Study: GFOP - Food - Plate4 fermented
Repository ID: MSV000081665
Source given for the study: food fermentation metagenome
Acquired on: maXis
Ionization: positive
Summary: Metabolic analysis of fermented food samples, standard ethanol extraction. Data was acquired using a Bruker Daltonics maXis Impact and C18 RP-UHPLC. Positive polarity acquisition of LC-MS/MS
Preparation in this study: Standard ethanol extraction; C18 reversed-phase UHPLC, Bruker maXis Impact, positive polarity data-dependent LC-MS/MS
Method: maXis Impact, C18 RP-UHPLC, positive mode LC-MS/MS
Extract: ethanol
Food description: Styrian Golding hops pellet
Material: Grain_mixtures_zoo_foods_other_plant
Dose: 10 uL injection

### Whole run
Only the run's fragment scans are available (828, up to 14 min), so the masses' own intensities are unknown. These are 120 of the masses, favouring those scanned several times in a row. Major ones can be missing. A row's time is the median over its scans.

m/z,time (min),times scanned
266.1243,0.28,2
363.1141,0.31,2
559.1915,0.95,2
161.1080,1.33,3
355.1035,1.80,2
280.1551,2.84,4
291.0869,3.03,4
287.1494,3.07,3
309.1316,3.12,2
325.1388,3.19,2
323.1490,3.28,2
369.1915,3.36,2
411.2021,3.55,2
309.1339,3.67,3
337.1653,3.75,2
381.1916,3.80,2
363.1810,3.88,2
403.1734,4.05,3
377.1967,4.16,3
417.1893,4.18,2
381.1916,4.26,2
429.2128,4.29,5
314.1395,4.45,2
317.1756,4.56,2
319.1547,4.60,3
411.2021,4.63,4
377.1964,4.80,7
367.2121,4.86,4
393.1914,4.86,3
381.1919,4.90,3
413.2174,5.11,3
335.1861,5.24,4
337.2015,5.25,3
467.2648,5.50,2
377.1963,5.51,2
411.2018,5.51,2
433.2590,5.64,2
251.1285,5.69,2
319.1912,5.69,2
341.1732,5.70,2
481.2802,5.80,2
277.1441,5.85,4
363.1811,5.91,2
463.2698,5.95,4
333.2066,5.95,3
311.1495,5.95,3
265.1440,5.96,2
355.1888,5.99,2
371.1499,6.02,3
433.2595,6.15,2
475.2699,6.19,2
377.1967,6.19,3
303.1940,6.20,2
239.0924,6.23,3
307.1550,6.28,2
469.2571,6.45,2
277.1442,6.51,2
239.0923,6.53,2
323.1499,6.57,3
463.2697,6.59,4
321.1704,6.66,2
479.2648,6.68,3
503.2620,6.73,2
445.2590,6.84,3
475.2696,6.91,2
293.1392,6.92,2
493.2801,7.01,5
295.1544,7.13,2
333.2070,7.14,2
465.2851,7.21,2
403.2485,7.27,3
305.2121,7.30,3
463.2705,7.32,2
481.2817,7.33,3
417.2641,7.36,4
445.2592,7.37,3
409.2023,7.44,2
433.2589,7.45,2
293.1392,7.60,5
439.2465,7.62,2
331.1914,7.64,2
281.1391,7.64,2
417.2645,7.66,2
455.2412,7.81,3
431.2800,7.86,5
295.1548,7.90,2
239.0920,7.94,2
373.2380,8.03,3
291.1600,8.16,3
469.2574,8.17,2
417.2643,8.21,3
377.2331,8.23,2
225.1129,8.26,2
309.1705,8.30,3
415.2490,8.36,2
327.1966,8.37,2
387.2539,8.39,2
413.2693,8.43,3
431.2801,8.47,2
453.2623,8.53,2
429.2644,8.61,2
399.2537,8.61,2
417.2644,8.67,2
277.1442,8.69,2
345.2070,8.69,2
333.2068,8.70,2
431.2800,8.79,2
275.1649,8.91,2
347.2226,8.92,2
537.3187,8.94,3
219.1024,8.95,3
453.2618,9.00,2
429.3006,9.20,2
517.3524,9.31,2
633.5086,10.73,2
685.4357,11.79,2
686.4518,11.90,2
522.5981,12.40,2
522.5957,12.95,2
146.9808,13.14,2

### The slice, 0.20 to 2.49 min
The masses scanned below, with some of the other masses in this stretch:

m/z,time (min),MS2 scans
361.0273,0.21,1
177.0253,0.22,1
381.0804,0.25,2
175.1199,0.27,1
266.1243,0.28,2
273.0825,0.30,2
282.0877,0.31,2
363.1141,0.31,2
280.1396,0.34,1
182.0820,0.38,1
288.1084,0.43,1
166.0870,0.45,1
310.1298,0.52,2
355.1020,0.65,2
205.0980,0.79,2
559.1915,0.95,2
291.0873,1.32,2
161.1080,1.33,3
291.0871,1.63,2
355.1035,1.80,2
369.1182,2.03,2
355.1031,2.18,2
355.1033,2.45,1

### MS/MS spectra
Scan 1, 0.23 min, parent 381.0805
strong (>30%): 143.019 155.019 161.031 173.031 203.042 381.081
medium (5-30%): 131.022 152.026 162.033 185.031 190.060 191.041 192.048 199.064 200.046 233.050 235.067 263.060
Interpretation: Best ion formula, uncertain: C15H18NaO10+. This scan alone may not settle the call.

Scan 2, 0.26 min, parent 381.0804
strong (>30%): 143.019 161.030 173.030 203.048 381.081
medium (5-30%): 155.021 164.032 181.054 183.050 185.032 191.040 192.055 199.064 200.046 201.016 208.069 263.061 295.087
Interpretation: Neutral losses: C6H12O6 to 201.016. Best ion formula, uncertain: C15H18NaO10+. This scan alone may not settle the call.

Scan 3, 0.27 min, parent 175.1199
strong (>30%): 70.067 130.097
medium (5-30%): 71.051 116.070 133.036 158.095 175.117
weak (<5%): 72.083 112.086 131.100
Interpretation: Fragments with one fitting formula: 130.097 C5H12N3O+, 116.070 C5H10NO2+. Formula: undetermined. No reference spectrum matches.

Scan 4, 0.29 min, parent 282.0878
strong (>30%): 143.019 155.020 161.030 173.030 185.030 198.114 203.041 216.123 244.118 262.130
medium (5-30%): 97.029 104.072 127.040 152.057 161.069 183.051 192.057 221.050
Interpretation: Fragments with one fitting formula: 127.040 C6H7O3+, 104.072 C4H10NO2+, 97.029 C5H5O2+. Formula: undetermined. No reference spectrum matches.

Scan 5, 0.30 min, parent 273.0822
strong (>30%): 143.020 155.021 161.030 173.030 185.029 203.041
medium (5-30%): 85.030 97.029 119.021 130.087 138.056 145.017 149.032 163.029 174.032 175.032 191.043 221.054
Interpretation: Fragments with one fitting formula: 85.030 C4H5O2+. Formula: undetermined. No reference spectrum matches.

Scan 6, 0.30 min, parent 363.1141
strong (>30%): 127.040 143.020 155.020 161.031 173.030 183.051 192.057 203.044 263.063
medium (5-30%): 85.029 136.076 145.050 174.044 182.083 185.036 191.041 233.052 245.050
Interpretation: Neutral losses: C6H12O6 to 183.051. Fragments with one fitting formula: 127.040 C6H7O3+, 85.029 C4H5O2+. Formula: undetermined. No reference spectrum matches.

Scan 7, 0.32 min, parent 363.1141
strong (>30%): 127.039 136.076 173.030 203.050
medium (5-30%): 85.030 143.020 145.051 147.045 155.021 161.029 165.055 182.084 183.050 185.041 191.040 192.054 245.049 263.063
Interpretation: Neutral losses: C6H12O6 to 183.050. Fragments with one fitting formula: 85.030 C4H5O2+. Formula: undetermined. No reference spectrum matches.

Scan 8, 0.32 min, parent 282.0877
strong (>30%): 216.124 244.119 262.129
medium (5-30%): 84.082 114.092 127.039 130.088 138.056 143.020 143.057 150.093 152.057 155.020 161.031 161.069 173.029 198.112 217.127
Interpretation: Fragments with one fitting formula: 150.093 C9H12NO+, 138.056 C7H8NO2+, 130.088 C6H12NO2+, 114.092 C6H12NO+. Formula: undetermined. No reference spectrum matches.

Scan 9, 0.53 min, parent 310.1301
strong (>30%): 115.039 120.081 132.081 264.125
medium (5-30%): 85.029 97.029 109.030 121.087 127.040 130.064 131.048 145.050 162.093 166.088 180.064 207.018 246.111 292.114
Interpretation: Neutral losses: CH2O2 to 264.125. Likely formula C15H19NO6 ([M+H]+, ion C15H20NO6+). Estimated probability 0.84.

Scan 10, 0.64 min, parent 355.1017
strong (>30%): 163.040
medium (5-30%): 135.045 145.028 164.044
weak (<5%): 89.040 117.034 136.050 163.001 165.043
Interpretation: Putatively Chlorogenic Acid (C16H18O9, [M+H]+): Oc1ccc(C=CC(=O)OC2CC(O)(C(=O)O)CC(O)C2O)cc1O The isomer Cryptochlorogenic acid (O=C(C=Cc1ccc(O)c(O)c1)OC1C(O)CC(O)(C(=O)O)CC1O) fits about as well. Class: Organic oxygen compounds > Organooxygen compounds.

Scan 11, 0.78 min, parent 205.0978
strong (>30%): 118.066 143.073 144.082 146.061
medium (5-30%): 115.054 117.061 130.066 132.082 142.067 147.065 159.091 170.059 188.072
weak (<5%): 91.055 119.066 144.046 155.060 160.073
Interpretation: Neutral formula C11H12N2O2 ([M+H]+); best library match Tryptophan, SMILES c1[nH]c2ccccc2c1CC(N)C(=O)O. (Organoheterocyclic compounds > Indoles and derivatives)

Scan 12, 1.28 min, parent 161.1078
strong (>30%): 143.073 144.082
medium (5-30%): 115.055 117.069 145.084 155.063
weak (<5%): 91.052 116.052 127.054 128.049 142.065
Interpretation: Neutral losses: NH3 to 144.082. Likely Tryptamine, NCCc1c[nH]c2ccccc12 (C10H12N2, [M+H]+). Estimated probability 0.83. Class: Indoles and derivatives.
Candidates for C10H12N2 [M+H]+, with the chance of each:
- Tryptamine, NCCc1c[nH]c2ccccc12 83%
- none of these 17%

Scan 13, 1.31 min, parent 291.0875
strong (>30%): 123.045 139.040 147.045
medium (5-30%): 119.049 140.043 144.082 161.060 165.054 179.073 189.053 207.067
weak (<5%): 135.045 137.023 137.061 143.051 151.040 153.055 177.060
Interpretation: [M+H]+ of epicatechin (C15H14O6); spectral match. c12cc(O)cc(O)c1CC(O)C(c1ccc(O)c(O)c1)O2 The spectrum does not separate it from 3`,4,4`,5,7-Pentahydroxyflavan (Oc1cc(O)c2c(c1)OC(c1ccc(O)c(O)c1)CC2O).

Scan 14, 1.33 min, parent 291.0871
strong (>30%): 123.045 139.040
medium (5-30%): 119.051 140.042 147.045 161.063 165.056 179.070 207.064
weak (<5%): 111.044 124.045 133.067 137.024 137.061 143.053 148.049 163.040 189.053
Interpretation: epicatechin, C15H14O6, [M+H]+, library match (level 2). SMILES Oc1cc(O)cc2c1CC(O)C(c1ccc(O)c(O)c1)O2 Alternative with the same formula: 3`,4,4`,5,7-Pentahydroxyflavan (Oc1cc(O)c2c(c1)OC(c1ccc(O)c(O)c1)CC2O).

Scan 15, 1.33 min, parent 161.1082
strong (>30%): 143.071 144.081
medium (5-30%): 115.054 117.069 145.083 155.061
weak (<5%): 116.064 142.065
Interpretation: Neutral losses: NH3 to 144.081. Likely Tryptamine, NCCc1c[nH]c2ccccc12 (C10H12N2, [M+H]+). Estimated probability 0.83. Class: Indoles and derivatives.
Candidates for C10H12N2 [M+H]+, with the chance of each:
- Tryptamine, NCCc1c[nH]c2ccccc12 83%
- none of these 17%

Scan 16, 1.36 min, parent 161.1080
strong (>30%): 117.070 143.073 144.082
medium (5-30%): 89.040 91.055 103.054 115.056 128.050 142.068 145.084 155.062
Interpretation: Neutral losses: NH3 to 144.082. Likely Tryptamine, NCCc1c[nH]c2ccccc12 (C10H12N2, [M+H]+). Estimated probability 0.83. Class: Indoles and derivatives.
Candidates for C10H12N2 [M+H]+, with the chance of each:
- Tryptamine, NCCc1c[nH]c2ccccc12 83%
- none of these 17%

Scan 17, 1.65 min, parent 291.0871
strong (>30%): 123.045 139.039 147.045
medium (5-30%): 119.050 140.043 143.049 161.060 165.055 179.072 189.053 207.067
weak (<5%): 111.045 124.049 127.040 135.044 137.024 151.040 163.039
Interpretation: C15H14O6, seen as [M+H]+. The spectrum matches epicatechin, Oc1cc(O)c2c(c1)OC(c1ccc(O)c(O)c1)C(O)C2 (MSI level 2). The spectrum does not separate it from 3`,4,4`,5,7-Pentahydroxyflavan (Oc1cc(O)c2c(c1)OC(c1ccc(O)c(O)c1)CC2O).

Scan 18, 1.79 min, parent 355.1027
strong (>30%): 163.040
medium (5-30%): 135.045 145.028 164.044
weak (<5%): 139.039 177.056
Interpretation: [M+H]+ of C16H18O9; best candidate, uncertain: Chlorogenic Acid, O=C(C=Cc1ccc(O)c(O)c1)OC1CC(O)(C(=O)O)CC(O)C1O. Estimated probability 0.64.
Candidates for C16H18O9 [M+H]+, with the chance of each:
- Chlorogenic Acid, O=C(C=Cc1ccc(O)c(O)c1)OC1CC(O)(C(=O)O)CC(O)C1O 64%
- Cryptochlorogenic acid, O=C(C=Cc1ccc(O)c(O)c1)OC1C(O)CC(O)(C(=O)O)CC1O 4%
- none of these 32%

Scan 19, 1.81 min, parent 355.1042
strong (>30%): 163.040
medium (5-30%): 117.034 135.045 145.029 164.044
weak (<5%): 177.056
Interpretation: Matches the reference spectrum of Chlorogenic Acid. Formula C16H18O9, ion [M+H]+, structure O=C(C=Cc1ccc(O)c(O)c1)OC1CC(O)(C(=O)O)CC(O)C1O. Ambiguous: Cryptochlorogenic acid (O=C(C=Cc1ccc(O)c(O)c1)OC1C(O)CC(O)(C(=O)O)CC1O) fits too.

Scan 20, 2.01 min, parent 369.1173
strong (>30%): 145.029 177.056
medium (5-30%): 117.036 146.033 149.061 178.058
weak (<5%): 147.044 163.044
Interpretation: [M+H]+ of C17H20O9: 3-O-Feruloylquinic acid, COc1cc(C=CC(=O)OC2CC(O)(C(=O)O)CC(O)C2O)ccc1O, or an isomer much like it. Estimated probability 0.96. Class: Organooxygen compounds.
Candidates for C17H20O9 [M+H]+, with the chance of each:
- 3-O-Feruloylquinic acid, COc1cc(C=CC(=O)OC2CC(O)(C(=O)O)CC(O)C2O)ccc1O 46%
- COc1ccc(C=CC(=O)OC2CC(O)(C(=O)O)CC(O)C2O)cc1O 8%
- 4-Feruloylquinic acid, COc1cc(C=CC(=O)OC2C(O)CC(O)(C(=O)O)CC2O)ccc1O 4%
- none of these 42%

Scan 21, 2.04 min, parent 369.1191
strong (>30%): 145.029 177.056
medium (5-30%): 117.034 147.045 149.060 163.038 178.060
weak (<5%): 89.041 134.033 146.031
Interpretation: [M+H]+ of C17H20O9: 3-O-Feruloylquinic acid, COc1cc(C=CC(=O)OC2CC(O)(C(=O)O)CC(O)C2O)ccc1O, or an isomer much like it. Estimated probability 0.96. Class: Organooxygen compounds.
Candidates for C17H20O9 [M+H]+, with the chance of each:
- 3-O-Feruloylquinic acid, COc1cc(C=CC(=O)OC2CC(O)(C(=O)O)CC(O)C2O)ccc1O 46%
- COc1ccc(C=CC(=O)OC2CC(O)(C(=O)O)CC(O)C2O)cc1O 8%
- 4-Feruloylquinic acid, COc1cc(C=CC(=O)OC2C(O)CC(O)(C(=O)O)CC2O)ccc1O 4%
- none of these 42%

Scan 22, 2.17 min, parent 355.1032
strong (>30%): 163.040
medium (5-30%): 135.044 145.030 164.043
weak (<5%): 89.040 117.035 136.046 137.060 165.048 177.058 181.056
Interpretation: [M+H]+, C16H18O9, O=C(C=Cc1ccc(O)c(O)c1)OC1CC(O)(C(=O)O)CC(O)C1O, Chlorogenic Acid [level 2] The spectrum does not separate it from Cryptochlorogenic acid (O=C(C=Cc1ccc(O)c(O)c1)OC1C(O)CC(O)(C(=O)O)CC1O).

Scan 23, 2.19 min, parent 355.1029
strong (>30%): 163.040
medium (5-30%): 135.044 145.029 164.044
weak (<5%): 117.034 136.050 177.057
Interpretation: Neutral formula C16H18O9 ([M+H]+); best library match Chlorogenic Acid, SMILES O=C(C=Cc1ccc(O)c(O)c1)OC1CC(O)(C(=O)O)CC(O)C1O. The spectrum does not separate it from Cryptochlorogenic acid (O=C(C=Cc1ccc(O)c(O)c1)OC1C(O)CC(O)(C(=O)O)CC1O).

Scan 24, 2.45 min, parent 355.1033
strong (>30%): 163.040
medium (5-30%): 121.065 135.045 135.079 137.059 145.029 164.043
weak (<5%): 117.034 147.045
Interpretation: Level 2: Chlorogenic Acid | C16H18O9 | [M+H]+ | O=C(C=Cc1ccc(O)c(O)c1)OC1CC(O)(C(=O)O)CC(O)C1O The spectrum does not separate it from Cryptochlorogenic acid (O=C(C=Cc1ccc(O)c(O)c1)OC1C(O)CC(O)(C(=O)O)CC1O). Class: Organic oxygen compounds / Organooxygen compounds.

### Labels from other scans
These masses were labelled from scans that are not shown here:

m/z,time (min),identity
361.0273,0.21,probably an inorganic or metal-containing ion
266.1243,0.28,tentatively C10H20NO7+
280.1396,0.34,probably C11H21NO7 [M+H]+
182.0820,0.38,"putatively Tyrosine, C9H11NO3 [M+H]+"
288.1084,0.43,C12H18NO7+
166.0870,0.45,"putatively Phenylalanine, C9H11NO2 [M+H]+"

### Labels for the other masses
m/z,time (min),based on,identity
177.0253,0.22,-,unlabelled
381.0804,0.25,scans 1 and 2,tentatively C15H18NaO10+
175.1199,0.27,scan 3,unlabelled
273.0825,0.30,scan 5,unlabelled
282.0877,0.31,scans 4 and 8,unlabelled
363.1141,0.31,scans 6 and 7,unlabelled
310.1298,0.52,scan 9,probably C15H19NO6 [M+H]+
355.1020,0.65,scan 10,"putatively Chlorogenic Acid or an isomer, C16H18O9 [M+H]+"
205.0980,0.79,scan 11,"putatively Tryptophan, C11H12N2O2 [M+H]+"
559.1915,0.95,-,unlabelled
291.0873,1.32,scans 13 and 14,"putatively epicatechin or an isomer, C15H14O6 [M+H]+"
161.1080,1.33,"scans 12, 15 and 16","likely Tryptamine, C10H12N2 [M+H]+"
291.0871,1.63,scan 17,"putatively epicatechin or an isomer, C15H14O6 [M+H]+"
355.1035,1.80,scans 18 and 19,"putatively Chlorogenic Acid or an isomer, C16H18O9 [M+H]+"
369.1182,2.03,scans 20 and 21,"3-O-Feruloylquinic acid or an isomer, C17H20O9 [M+H]+"
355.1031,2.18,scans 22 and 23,"putatively Chlorogenic Acid or an isomer, C16H18O9 [M+H]+"
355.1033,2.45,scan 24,"putatively Chlorogenic Acid or an isomer, C16H18O9 [M+H]+"